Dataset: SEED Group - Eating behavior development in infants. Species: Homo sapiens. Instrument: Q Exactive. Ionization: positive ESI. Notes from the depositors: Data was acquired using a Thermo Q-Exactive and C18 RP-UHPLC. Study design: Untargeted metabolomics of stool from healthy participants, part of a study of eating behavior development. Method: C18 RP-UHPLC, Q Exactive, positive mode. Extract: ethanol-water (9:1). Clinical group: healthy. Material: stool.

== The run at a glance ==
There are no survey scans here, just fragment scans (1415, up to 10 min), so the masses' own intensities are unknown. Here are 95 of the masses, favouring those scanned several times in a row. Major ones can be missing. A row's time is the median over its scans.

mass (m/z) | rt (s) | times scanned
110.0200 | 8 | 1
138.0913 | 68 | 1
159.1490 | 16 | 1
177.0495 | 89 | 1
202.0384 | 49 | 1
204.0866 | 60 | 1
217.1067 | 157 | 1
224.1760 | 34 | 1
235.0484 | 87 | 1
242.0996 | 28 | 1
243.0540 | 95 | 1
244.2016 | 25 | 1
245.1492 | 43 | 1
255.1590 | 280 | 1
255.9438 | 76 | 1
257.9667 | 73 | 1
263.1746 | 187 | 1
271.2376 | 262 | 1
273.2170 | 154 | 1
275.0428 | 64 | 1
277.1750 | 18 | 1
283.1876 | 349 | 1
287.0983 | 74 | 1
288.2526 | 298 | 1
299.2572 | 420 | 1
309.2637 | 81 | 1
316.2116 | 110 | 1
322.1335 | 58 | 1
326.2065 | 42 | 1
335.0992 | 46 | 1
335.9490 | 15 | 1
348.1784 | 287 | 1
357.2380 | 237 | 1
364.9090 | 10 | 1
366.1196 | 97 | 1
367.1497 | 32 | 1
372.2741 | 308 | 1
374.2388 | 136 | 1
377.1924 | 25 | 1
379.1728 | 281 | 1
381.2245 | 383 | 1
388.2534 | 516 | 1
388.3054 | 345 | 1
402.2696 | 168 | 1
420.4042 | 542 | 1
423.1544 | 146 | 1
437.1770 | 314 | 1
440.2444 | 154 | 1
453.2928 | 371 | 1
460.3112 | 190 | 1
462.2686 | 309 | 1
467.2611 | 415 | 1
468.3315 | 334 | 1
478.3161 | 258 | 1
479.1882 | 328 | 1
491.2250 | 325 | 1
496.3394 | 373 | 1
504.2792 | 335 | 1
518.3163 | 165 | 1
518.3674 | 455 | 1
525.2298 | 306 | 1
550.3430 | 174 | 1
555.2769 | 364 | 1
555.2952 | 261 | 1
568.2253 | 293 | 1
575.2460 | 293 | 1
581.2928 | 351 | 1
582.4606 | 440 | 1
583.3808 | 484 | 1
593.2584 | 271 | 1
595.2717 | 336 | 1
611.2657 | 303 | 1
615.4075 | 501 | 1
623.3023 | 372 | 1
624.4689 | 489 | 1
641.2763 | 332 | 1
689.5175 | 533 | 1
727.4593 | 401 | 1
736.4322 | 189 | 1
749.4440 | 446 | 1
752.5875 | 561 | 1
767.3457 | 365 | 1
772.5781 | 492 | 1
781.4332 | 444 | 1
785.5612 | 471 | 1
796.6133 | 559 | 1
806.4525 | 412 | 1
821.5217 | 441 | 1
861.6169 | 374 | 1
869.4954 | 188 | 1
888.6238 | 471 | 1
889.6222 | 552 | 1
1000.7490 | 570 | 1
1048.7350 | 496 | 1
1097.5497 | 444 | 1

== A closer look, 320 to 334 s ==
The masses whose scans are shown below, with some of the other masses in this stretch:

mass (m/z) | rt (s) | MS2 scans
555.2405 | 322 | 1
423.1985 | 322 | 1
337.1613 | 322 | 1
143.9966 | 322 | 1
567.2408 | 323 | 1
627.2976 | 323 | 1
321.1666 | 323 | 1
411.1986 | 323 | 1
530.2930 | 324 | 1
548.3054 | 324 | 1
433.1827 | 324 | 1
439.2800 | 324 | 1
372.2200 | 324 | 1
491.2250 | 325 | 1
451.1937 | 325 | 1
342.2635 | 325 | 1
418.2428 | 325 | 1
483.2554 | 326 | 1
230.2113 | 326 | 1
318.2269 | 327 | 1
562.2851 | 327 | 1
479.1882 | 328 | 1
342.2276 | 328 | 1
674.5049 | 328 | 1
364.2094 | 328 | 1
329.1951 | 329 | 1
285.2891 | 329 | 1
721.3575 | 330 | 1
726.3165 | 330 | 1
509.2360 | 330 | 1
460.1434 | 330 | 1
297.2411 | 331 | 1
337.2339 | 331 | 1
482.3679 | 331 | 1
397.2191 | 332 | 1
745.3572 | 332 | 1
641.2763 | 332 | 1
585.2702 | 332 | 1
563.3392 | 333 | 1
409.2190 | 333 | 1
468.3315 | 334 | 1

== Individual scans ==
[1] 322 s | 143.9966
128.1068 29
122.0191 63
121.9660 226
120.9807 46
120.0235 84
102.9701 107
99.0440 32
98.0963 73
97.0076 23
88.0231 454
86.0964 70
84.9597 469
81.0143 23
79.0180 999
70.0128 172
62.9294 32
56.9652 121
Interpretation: Fragments with one fitting formula: 79.0180 C5H3O+. No formula scored well. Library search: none.

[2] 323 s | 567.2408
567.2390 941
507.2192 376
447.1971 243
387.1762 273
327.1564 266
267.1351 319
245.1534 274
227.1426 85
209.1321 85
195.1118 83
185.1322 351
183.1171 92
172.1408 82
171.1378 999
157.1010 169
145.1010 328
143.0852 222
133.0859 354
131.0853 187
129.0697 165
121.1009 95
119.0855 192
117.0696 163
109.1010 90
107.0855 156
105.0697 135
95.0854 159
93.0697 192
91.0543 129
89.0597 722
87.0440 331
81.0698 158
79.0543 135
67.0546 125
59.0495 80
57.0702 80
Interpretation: Ion formula probably C26H40NaO12+.
Peak assignments: 57.0702: C4H9+; 59.0495: C3H7O+; 67.0546: C5H7+; 79.0543: C6H7+; 81.0698: C6H9+; 87.0440: C4H7O2+; 89.0597: C4H9O2+; 91.0543: C7H7+; 93.0697: C7H9+; 95.0854: C7H11+; 105.0697: C8H9+; 107.0855: C8H11+; 109.1010: C8H13+; 117.0696: C9H9+; 119.0855: C9H11+; 121.1009: C9H13+; 129.0697: C10H9+; 131.0853: C10H11+; 143.0852: C11H11+; 145.1010: C11H13+; 157.1010: C12H13+; 171.1378: C10H19O2+; 183.1171: C14H15+; 185.1322: C14H17+; 209.1321: C16H17+; 227.1426: C16H19O+; 245.1534: C16H21O2+; 267.1351: C16H20NaO2+; 327.1564: C18H24NaO4+; 387.1762: C20H28NaO6+ loss of C6H12O6; 447.1971: C22H32NaO8+ loss of C4H8O4; 507.2192: C24H36NaO10+ loss of C2H4O2; 567.2390: C26H40NaO12+ (precursor)

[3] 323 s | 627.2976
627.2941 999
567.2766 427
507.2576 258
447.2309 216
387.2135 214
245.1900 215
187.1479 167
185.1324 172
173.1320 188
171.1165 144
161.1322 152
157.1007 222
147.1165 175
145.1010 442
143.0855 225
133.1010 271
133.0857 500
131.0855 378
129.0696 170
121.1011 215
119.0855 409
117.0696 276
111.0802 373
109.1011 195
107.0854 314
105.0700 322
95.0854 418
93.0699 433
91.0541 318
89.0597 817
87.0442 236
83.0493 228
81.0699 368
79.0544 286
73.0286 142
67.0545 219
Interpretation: Losses from the precursor: C2H4O2 to 567.2766. Fragments with one fitting formula: 173.1320 C13H17+, 171.1165 C13H15+, 161.1322 C12H17+, 157.1007 C12H13+, 147.1165 C11H15+, 145.1010 C11H13+, 143.0855 C11H11+, 131.0855 C10H11+, 129.0696 C10H9+, 121.1011 C9H13+, 119.0855 C9H11+, 117.0696 C9H9+, 111.0802 C7H11O+, 109.1011 C8H13+, 107.0854 C8H11+, 105.0700 C8H9+, 95.0854 C7H11+, 93.0699 C7H9+, 91.0541 C7H7+, 89.0597 C4H9O2+, 87.0442 C4H7O2+, 83.0493 C5H7O+, 81.0699 C6H9+, 79.0544 C6H7+, 73.0286 C3H5O2+, 67.0545 C5H7+. No formula scored well. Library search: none.

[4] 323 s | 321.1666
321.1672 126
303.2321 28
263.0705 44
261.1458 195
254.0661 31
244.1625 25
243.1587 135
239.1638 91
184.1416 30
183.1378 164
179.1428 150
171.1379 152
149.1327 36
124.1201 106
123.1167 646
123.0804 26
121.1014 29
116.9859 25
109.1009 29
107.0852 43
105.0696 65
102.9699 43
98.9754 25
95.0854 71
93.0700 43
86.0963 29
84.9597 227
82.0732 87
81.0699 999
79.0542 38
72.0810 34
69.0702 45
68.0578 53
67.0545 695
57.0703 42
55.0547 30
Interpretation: C16H26NaO5+; most likely C16H26O5 as [M+Na]+. No structure assigned.
Peak assignments: 57.0703: C4H9+; 67.0545: C5H7+; 69.0702: C5H9+; 81.0699: C6H9+; 93.0700: C7H9+; 95.0854: C7H11+; 105.0696: C8H9+; 107.0852: C8H11+; 123.1167: C9H15+ loss of C7H11NaO5; 171.1379: C10H19O2+ loss of C6H7NaO3; 179.1428: C12H19O+ loss of C4H7NaO4; 183.1378: C11H19O2+ loss of C5H7NaO3; 239.1638: C14H23O3+ loss of C2H3NaO2; 243.1587: C13H23O4+ loss of C3H3NaO; 261.1458: C14H22NaO3+ loss of C2H4O2; 321.1672: C16H26NaO5+ (precursor)

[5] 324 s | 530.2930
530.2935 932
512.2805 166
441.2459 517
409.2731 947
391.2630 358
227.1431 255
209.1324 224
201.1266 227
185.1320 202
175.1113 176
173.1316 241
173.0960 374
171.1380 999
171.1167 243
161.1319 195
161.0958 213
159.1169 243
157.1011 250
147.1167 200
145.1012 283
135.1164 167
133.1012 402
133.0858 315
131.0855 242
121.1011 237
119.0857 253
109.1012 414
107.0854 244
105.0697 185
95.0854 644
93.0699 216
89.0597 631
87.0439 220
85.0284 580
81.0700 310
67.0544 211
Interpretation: Ion formula probably C26H44NO10+. Another ion of the same compound would help confirm this.
Peak assignments: 67.0544: C5H7+; 81.0700: C6H9+; 85.0284: C4H5O2+; 87.0439: C4H7O2+; 89.0597: C4H9O2+; 93.0699: C7H9+; 95.0854: C7H11+; 105.0697: C8H9+; 107.0854: C8H11+; 109.1012: C8H13+; 119.0857: C9H11+; 121.1011: C9H13+; 131.0855: C10H11+; 135.1164: C10H15+; 145.1012: C11H13+; 147.1167: C11H15+; 157.1011: C12H13+; 159.1169: C12H15+; 161.0958: C11H13O+; 161.1319: C12H17+; 171.1167: C13H15+; 171.1380: C10H19O2+; 173.0960: C12H13O+; 173.1316: C13H17+; 175.1113: C12H15O+; 185.1320: C14H17+; 201.1266: C14H17O+; 209.1324: C16H17+; 227.1431: C16H19O+; 530.2935: C26H44NO10+ (precursor)

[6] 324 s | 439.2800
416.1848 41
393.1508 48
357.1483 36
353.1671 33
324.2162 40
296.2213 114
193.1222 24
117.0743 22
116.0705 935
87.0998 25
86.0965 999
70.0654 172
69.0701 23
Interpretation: Ion formula probably C23H39N2O6+.
Possible structures for C23H38N2O6 [M+H]+ (probability): CCC(C)C(NC(=O)CC1CCC(=O)C1CCCCCO)C(=O)N1CCCC1C(=O)O (in silico) 17%; other 83%
Peak assignments: 70.0654: C4H8N+; 86.0965: C5H12N+; 116.0705: C5H10NO2+; 296.2213: C17H30NO3+ loss of C6H9NO3; 324.2162: C18H30NO4+ loss of C5H9NO2

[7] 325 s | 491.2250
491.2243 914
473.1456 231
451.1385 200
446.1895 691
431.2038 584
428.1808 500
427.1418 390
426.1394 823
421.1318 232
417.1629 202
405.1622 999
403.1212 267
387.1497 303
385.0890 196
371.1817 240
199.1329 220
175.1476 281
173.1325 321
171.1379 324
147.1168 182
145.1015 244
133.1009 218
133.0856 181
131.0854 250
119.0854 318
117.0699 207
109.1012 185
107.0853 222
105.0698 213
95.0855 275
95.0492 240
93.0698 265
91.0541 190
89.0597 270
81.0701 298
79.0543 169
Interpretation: C24H36NaO9+; most likely C24H36O9 as [M+Na]+. No structure assigned.
Peak assignments: 79.0543: C6H7+; 81.0701: C6H9+; 89.0597: C4H9O2+; 91.0541: C7H7+; 93.0698: C7H9+; 95.0492: C6H7O+; 95.0855: C7H11+; 105.0698: C8H9+; 107.0853: C8H11+; 109.1012: C8H13+; 117.0699: C9H9+; 119.0854: C9H11+; 131.0854: C10H11+; 145.1015: C11H13+; 147.1168: C11H15+; 171.1379: C10H19O2+; 173.1325: C13H17+; 175.1476: C13H19+; 199.1329: C11H19O3+; 371.1817: C20H28NaO5+ loss of C4H8O4; 431.2038: C22H32NaO7+ loss of C2H4O2; 446.1895: C22H31NaO8+•; 491.2243: C24H36NaO9+ (precursor)

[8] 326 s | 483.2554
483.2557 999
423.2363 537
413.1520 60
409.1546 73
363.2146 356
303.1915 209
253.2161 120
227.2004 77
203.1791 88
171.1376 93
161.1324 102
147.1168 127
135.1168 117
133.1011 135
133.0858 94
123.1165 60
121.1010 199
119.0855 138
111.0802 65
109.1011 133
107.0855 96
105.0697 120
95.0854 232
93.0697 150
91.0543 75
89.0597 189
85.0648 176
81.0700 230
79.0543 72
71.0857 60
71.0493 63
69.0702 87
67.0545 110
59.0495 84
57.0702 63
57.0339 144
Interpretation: Ion formula probably C23H40NaO9+.
Peak assignments: 57.0339: C3H5O+; 57.0702: C4H9+; 59.0495: C3H7O+; 67.0545: C5H7+; 69.0702: C5H9+; 71.0493: C4H7O+; 71.0857: C5H11+; 79.0543: C6H7+; 81.0700: C6H9+; 85.0648: C5H9O+; 89.0597: C4H9O2+; 91.0543: C7H7+; 93.0697: C7H9+; 95.0854: C7H11+; 105.0697: C8H9+; 107.0855: C8H11+; 109.1011: C8H13+; 111.0802: C7H11O+; 119.0855: C9H11+; 121.1010: C9H13+; 123.1165: C9H15+; 135.1168: C10H15+; 147.1168: C11H15+; 161.1324: C12H17+; 171.1376: C10H19O2+; 203.1791: C15H23+; 227.2004: C14H27O2+; 253.2161: C16H29O2+; 363.2146: C19H32NaO5+ loss of C4H8O4; 423.2363: C21H36NaO7+ loss of C2H4O2; 483.2557: C23H40NaO9+ (precursor)

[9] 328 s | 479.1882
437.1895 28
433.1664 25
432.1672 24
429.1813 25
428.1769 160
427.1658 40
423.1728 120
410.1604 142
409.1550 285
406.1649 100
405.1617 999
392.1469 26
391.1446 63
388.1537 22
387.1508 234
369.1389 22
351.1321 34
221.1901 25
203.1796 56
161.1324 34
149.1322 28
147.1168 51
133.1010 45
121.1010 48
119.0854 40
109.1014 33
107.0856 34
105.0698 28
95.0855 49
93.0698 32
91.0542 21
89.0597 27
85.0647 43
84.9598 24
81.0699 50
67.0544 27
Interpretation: Fragments with one fitting formula: 147.1168 C11H15+, 81.0699 C6H9+. No formula scored well. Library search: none.

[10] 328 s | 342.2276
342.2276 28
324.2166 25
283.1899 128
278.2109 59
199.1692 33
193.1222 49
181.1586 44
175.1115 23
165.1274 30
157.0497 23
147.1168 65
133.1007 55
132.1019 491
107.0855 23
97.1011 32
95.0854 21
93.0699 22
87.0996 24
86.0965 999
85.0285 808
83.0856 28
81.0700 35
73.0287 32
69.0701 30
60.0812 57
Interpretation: Level 3: CAR 11:2;O | C18H31NO5 | [M+H]+. Only the carbons, unsaturation and extra oxygens of the chain are known.
Peak assignments: 60.0812: C3H10N+; 85.0285: C4H5O2+; 86.0965: C5H12N+; 132.1019: C6H14NO2+; 147.1168: C11H15+ loss of C7H17NO5; 181.1586: C12H21O+ loss of C6H11NO4; 193.1222: C12H17O2+ loss of C6H15NO3; 278.2109: C17H28NO2+ loss of CH2O2 + H2O; 283.1899: C16H27O4+ loss of C2H5NO; 342.2276: C18H32NO5+ (precursor)

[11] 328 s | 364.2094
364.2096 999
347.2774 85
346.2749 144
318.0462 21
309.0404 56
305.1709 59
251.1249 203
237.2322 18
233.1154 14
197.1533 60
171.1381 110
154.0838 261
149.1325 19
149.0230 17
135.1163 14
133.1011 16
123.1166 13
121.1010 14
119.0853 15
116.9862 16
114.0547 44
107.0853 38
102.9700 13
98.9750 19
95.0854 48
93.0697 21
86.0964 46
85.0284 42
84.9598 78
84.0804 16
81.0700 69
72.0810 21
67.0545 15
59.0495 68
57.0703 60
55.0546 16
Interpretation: Appears at about the same time as scan 10, and together they fit one molecule, C18H31NO5, as [M+H]+ there and [M+Na]+ here. So this ion is probably C18H31NNaO5+.
Peak assignments: 55.0546: C4H7+; 57.0703: C4H9+; 59.0495: C3H7O+; 67.0545: C5H7+; 72.0810: C4H10N+; 81.0700: C6H9+; 84.0804: C5H10N+; 85.0284: C4H5O2+; 86.0964: C5H12N+; 93.0697: C7H9+; 95.0854: C7H11+; 107.0853: C8H11+; 114.0547: C5H8NO2+; 119.0853: C9H11+; 121.1010: C9H13+; 123.1166: C9H15+; 135.1163: C10H15+; 149.0230: C8H5O3+; 149.1325: C11H17+; 154.0838: C6H13NNaO2+; 171.1381: C10H19O2+ loss of C8H12NNaO3; 197.1533: C12H21O2+ loss of C6H10NNaO3; 233.1154: C12H18NaO3+ loss of C6H13NO2; 251.1249: C12H20NaO4+ loss of C6H11NO; 305.1709: C16H26NaO4+ loss of C2H5NO; 364.2096: C18H31NNaO5+ (precursor)

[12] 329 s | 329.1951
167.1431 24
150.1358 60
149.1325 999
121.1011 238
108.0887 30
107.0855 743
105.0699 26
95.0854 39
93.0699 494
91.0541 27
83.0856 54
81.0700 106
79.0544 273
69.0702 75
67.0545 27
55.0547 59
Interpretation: C17H29O6+; most likely C17H28O6 as [M+H]+. No structure assigned.
Peak assignments: 55.0547: C4H7+; 69.0702: C5H9+; 79.0544: C6H7+; 81.0700: C6H9+; 83.0856: C6H11+; 93.0699: C7H9+; 107.0855: C8H11+; 121.1011: C9H13+; 149.1325: C11H17+ loss of C6H12O6

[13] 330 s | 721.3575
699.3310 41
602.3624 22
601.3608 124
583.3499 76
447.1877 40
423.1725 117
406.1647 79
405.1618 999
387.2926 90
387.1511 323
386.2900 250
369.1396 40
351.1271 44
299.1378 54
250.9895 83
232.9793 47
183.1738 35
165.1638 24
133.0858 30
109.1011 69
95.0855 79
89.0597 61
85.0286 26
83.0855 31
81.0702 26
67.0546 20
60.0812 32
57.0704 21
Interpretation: Fragments with one fitting formula: 109.1011 C8H13+, 95.0855 C7H11+, 89.0597 C4H9O2+. No formula scored well. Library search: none.

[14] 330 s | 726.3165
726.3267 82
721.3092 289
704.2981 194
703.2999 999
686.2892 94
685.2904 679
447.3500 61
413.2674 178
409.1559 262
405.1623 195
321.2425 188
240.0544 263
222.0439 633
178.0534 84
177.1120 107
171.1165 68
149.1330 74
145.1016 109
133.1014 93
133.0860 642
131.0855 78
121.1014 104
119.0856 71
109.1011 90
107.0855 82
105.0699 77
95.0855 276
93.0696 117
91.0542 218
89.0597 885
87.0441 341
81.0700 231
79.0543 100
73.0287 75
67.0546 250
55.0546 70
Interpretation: Fragments with one fitting formula: 171.1165 C13H15+, 149.1330 C11H17+, 145.1016 C11H13+, 131.0855 C10H11+, 121.1014 C9H13+, 119.0856 C9H11+, 109.1011 C8H13+, 107.0855 C8H11+, 105.0699 C8H9+, 95.0855 C7H11+, 93.0696 C7H9+, 91.0542 C7H7+, 89.0597 C4H9O2+, 87.0441 C4H7O2+, 81.0700 C6H9+, 79.0543 C6H7+, 73.0287 C3H5O2+, 67.0546 C5H7+, 55.0546 C4H7+. No formula scored well. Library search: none.

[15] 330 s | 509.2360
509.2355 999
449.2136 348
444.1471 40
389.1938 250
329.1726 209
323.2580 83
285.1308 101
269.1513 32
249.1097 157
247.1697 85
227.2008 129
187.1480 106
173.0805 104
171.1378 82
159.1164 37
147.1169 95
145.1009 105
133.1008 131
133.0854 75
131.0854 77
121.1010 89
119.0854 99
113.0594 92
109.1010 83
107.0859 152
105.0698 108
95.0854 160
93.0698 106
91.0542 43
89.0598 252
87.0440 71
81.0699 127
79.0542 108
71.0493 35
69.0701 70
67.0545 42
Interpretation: C24H38NaO10+; most likely C24H38O10 as [M+Na]+. No structure assigned.
Peak assignments: 67.0545: C5H7+; 69.0701: C5H9+; 71.0493: C4H7O+; 79.0542: C6H7+; 81.0699: C6H9+; 87.0440: C4H7O2+; 89.0598: C4H9O2+; 91.0542: C7H7+; 93.0698: C7H9+; 95.0854: C7H11+; 105.0698: C8H9+; 107.0859: C8H11+; 109.1010: C8H13+; 113.0594: C6H9O2+; 119.0854: C9H11+; 121.1010: C9H13+; 131.0854: C10H11+; 145.1009: C11H13+; 147.1169: C11H15+; 159.1164: C12H15+; 171.1378: C10H19O2+; 173.0805: C8H13O4+; 187.1480: C14H19+; 227.2008: C14H27O2+; 247.1697: C16H23O2+; 249.1097: C12H18NaO4+; 269.1513: C16H22NaO2+; 285.1308: C12H22NaO6+; 323.2580: C20H35O3+ loss of C4H3NaO7; 329.1726: C18H26NaO4+ loss of C6H12O6; 389.1938: C20H30NaO6+ loss of C4H8O4; 449.2136: C22H34NaO8+ loss of C2H4O2; 509.2355: C24H38NaO10+ (precursor)

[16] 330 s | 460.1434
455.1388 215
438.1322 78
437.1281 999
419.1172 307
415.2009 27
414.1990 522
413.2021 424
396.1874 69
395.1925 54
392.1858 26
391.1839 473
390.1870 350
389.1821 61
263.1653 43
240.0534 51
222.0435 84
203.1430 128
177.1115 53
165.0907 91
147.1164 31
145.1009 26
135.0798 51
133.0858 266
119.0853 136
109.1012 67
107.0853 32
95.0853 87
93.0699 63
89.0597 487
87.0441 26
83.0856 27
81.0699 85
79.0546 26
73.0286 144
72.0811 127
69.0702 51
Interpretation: Fragments with one fitting formula: 119.0853 C9H11+, 109.1012 C8H13+, 95.0853 C7H11+, 93.0699 C7H9+, 89.0597 C4H9O2+, 81.0699 C6H9+, 73.0286 C3H5O2+, 72.0811 C4H10N+, 69.0702 C5H9+. No formula scored well. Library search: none.

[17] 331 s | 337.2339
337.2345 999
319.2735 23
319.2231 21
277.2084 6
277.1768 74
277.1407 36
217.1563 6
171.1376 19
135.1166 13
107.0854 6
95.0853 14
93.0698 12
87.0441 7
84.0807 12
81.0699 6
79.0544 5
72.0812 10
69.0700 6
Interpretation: Losses from the precursor: H2O to 319.2231. Fragments with one fitting formula: 135.1166 C10H15+, 107.0854 C8H11+, 95.0853 C7H11+, 93.0698 C7H9+, 87.0441 C4H7O2+, 84.0807 C5H10N+, 81.0699 C6H9+, 79.0544 C6H7+, 72.0812 C4H10N+, 69.0700 C5H9+. No formula scored well. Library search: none.

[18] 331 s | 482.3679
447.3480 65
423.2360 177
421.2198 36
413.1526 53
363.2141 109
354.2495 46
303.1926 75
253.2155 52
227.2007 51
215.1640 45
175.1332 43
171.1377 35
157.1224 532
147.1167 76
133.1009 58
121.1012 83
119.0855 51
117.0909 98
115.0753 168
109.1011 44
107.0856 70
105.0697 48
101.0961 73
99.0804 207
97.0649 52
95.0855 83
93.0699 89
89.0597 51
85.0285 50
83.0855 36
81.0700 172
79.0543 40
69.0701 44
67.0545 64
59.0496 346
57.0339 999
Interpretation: C24H52NO8+; most likely C24H48O8 as [M+NH4]+. No structure assigned.
Possible structures for C24H48O8 [M+NH4]+ (probability): C=CCOCC(C)OCC(C)OCC(C)OCC(C)OCC(C)OCC(C)OCC(C)O (in silico) 10%; 1,5,9,13,17,21,25,29-octaoxacyclodotriacontane, C1COCCCOCCCOCCCOCCCOCCCOCCCOCCCOC1 8%; other 82%
Peak assignments: 57.0339: C3H5O+; 59.0496: C3H7O+; 67.0545: C5H7+; 69.0701: C5H9+; 81.0700: C6H9+; 85.0285: C4H5O2+; 89.0597: C4H9O2+; 93.0699: C7H9+; 95.0855: C7H11+; 97.0649: C6H9O+; 99.0804: C6H11O+; 101.0961: C6H13O+; 105.0697: C8H9+; 107.0856: C8H11+; 109.1011: C8H13+; 115.0753: C6H11O2+; 117.0909: C6H13O2+; 119.0855: C9H11+; 121.1012: C9H13+; 147.1167: C11H15+; 157.1224: C9H17O2+; 175.1332: C9H19O3+; 215.1640: C12H23O3+; 227.2007: C14H27O2+; 253.2155: C16H29O2+; 354.2495: C16H36NO7+ loss of C8H16O

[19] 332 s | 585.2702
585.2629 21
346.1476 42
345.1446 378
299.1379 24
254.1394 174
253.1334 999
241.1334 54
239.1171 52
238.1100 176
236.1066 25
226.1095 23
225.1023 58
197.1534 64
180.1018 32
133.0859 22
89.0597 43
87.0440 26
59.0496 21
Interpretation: C33H37N4O6+; most likely C33H36N4O6 as [M+H]+. No structure assigned. Likely class: Tetrapyrroles and derivatives.
Possible structures for C33H36N4O6 [M+H]+ (probability): C=CC1=C(C)C(=Cc2[nH]c(Cc3[nH]c(C=C4NC(=O)C(C)=C4CCC(=O)O)c(CCC(=O)O)c3C)c(C)c2C=C)NC1=O 7%; C=CC1=C(C)C(=O)NC1=Cc1[nH]c(Cc2[nH]c(C=C3NC(=O)C(C)=C3CCC(=O)O)c(CCC(=O)O)c2C)c(C)c1C=C 6%; C=CC1=C(C)C(=O)NC1=Cc1[nH]c(Cc2[nH]c(C=C3NC(=O)C(C)=C3CCC(=O)O)c(CCC(=O)O)c2C)c(C=C)c1C 5%; other 82%
Peak assignments: 197.1534: C12H21O2+; 225.1023: C14H13N2O+; 238.1100: C15H14N2O+•; 239.1171: C15H15N2O+; 241.1334: C15H17N2O+; 253.1334: C16H17N2O+; 345.1446: C18H21N2O5+

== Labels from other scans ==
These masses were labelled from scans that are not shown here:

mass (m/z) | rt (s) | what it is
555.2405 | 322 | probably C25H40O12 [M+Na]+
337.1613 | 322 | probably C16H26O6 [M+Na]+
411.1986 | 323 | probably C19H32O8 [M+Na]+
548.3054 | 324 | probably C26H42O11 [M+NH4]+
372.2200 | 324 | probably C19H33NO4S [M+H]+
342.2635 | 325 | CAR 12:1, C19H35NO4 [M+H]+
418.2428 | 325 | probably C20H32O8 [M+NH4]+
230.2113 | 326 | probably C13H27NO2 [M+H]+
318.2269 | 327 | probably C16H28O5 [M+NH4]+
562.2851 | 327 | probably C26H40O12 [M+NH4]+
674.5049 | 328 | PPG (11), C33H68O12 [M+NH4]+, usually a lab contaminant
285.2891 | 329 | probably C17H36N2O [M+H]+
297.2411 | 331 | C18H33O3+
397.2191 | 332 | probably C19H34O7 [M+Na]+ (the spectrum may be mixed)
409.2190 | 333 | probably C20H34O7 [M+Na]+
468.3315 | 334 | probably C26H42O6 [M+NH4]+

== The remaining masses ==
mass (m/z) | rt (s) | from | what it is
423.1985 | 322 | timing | probably [M+Na]+ of the molecule that gives 418.2428 (C20H32O8)
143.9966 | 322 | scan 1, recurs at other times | unknown (perhaps background, or a peak's tail)
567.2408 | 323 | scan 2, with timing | probably [M+Na]+ of the molecule that gives 562.2851 (C26H40O12)
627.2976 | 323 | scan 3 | unknown
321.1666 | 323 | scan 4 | probably C16H26O5 [M+Na]+
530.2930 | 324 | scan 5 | tentatively C26H44NO10+
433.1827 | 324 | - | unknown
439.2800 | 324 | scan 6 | tentatively C23H39N2O6+
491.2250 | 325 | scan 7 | probably C24H36O9 [M+Na]+
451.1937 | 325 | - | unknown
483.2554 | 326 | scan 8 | tentatively C23H40NaO9+
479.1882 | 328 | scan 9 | unknown
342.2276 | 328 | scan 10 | CAR 11:2;O, C18H31NO5 [M+H]+
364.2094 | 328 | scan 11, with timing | probably [M+Na]+ of the molecule that gives 342.2276 (CAR 11:2;O)
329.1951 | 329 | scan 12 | probably C17H28O6 [M+H]+
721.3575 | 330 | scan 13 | unknown
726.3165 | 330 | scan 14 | unknown
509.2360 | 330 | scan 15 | probably C24H38O10 [M+Na]+
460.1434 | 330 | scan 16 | unknown
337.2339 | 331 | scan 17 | unknown
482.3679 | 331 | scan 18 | probably C24H48O8 [M+NH4]+
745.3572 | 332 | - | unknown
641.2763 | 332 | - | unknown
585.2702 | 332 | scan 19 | probably C33H36N4O6 [M+H]+
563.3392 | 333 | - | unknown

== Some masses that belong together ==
- At 325 s, 2 masses probably come from one molecule, C20H32O8: 418.2428 [M+NH4]+ and 423.1985 [M+Na]+.
- At 327 s, 2 masses probably come from one molecule, C26H40O12: 562.2851 [M+NH4]+ and 567.2408 [M+Na]+.
- At 328 s, 2 masses probably come from one molecule, CAR 11:2;O (C18H31NO5): 342.2276 [M+H]+ and 364.2094 [M+Na]+.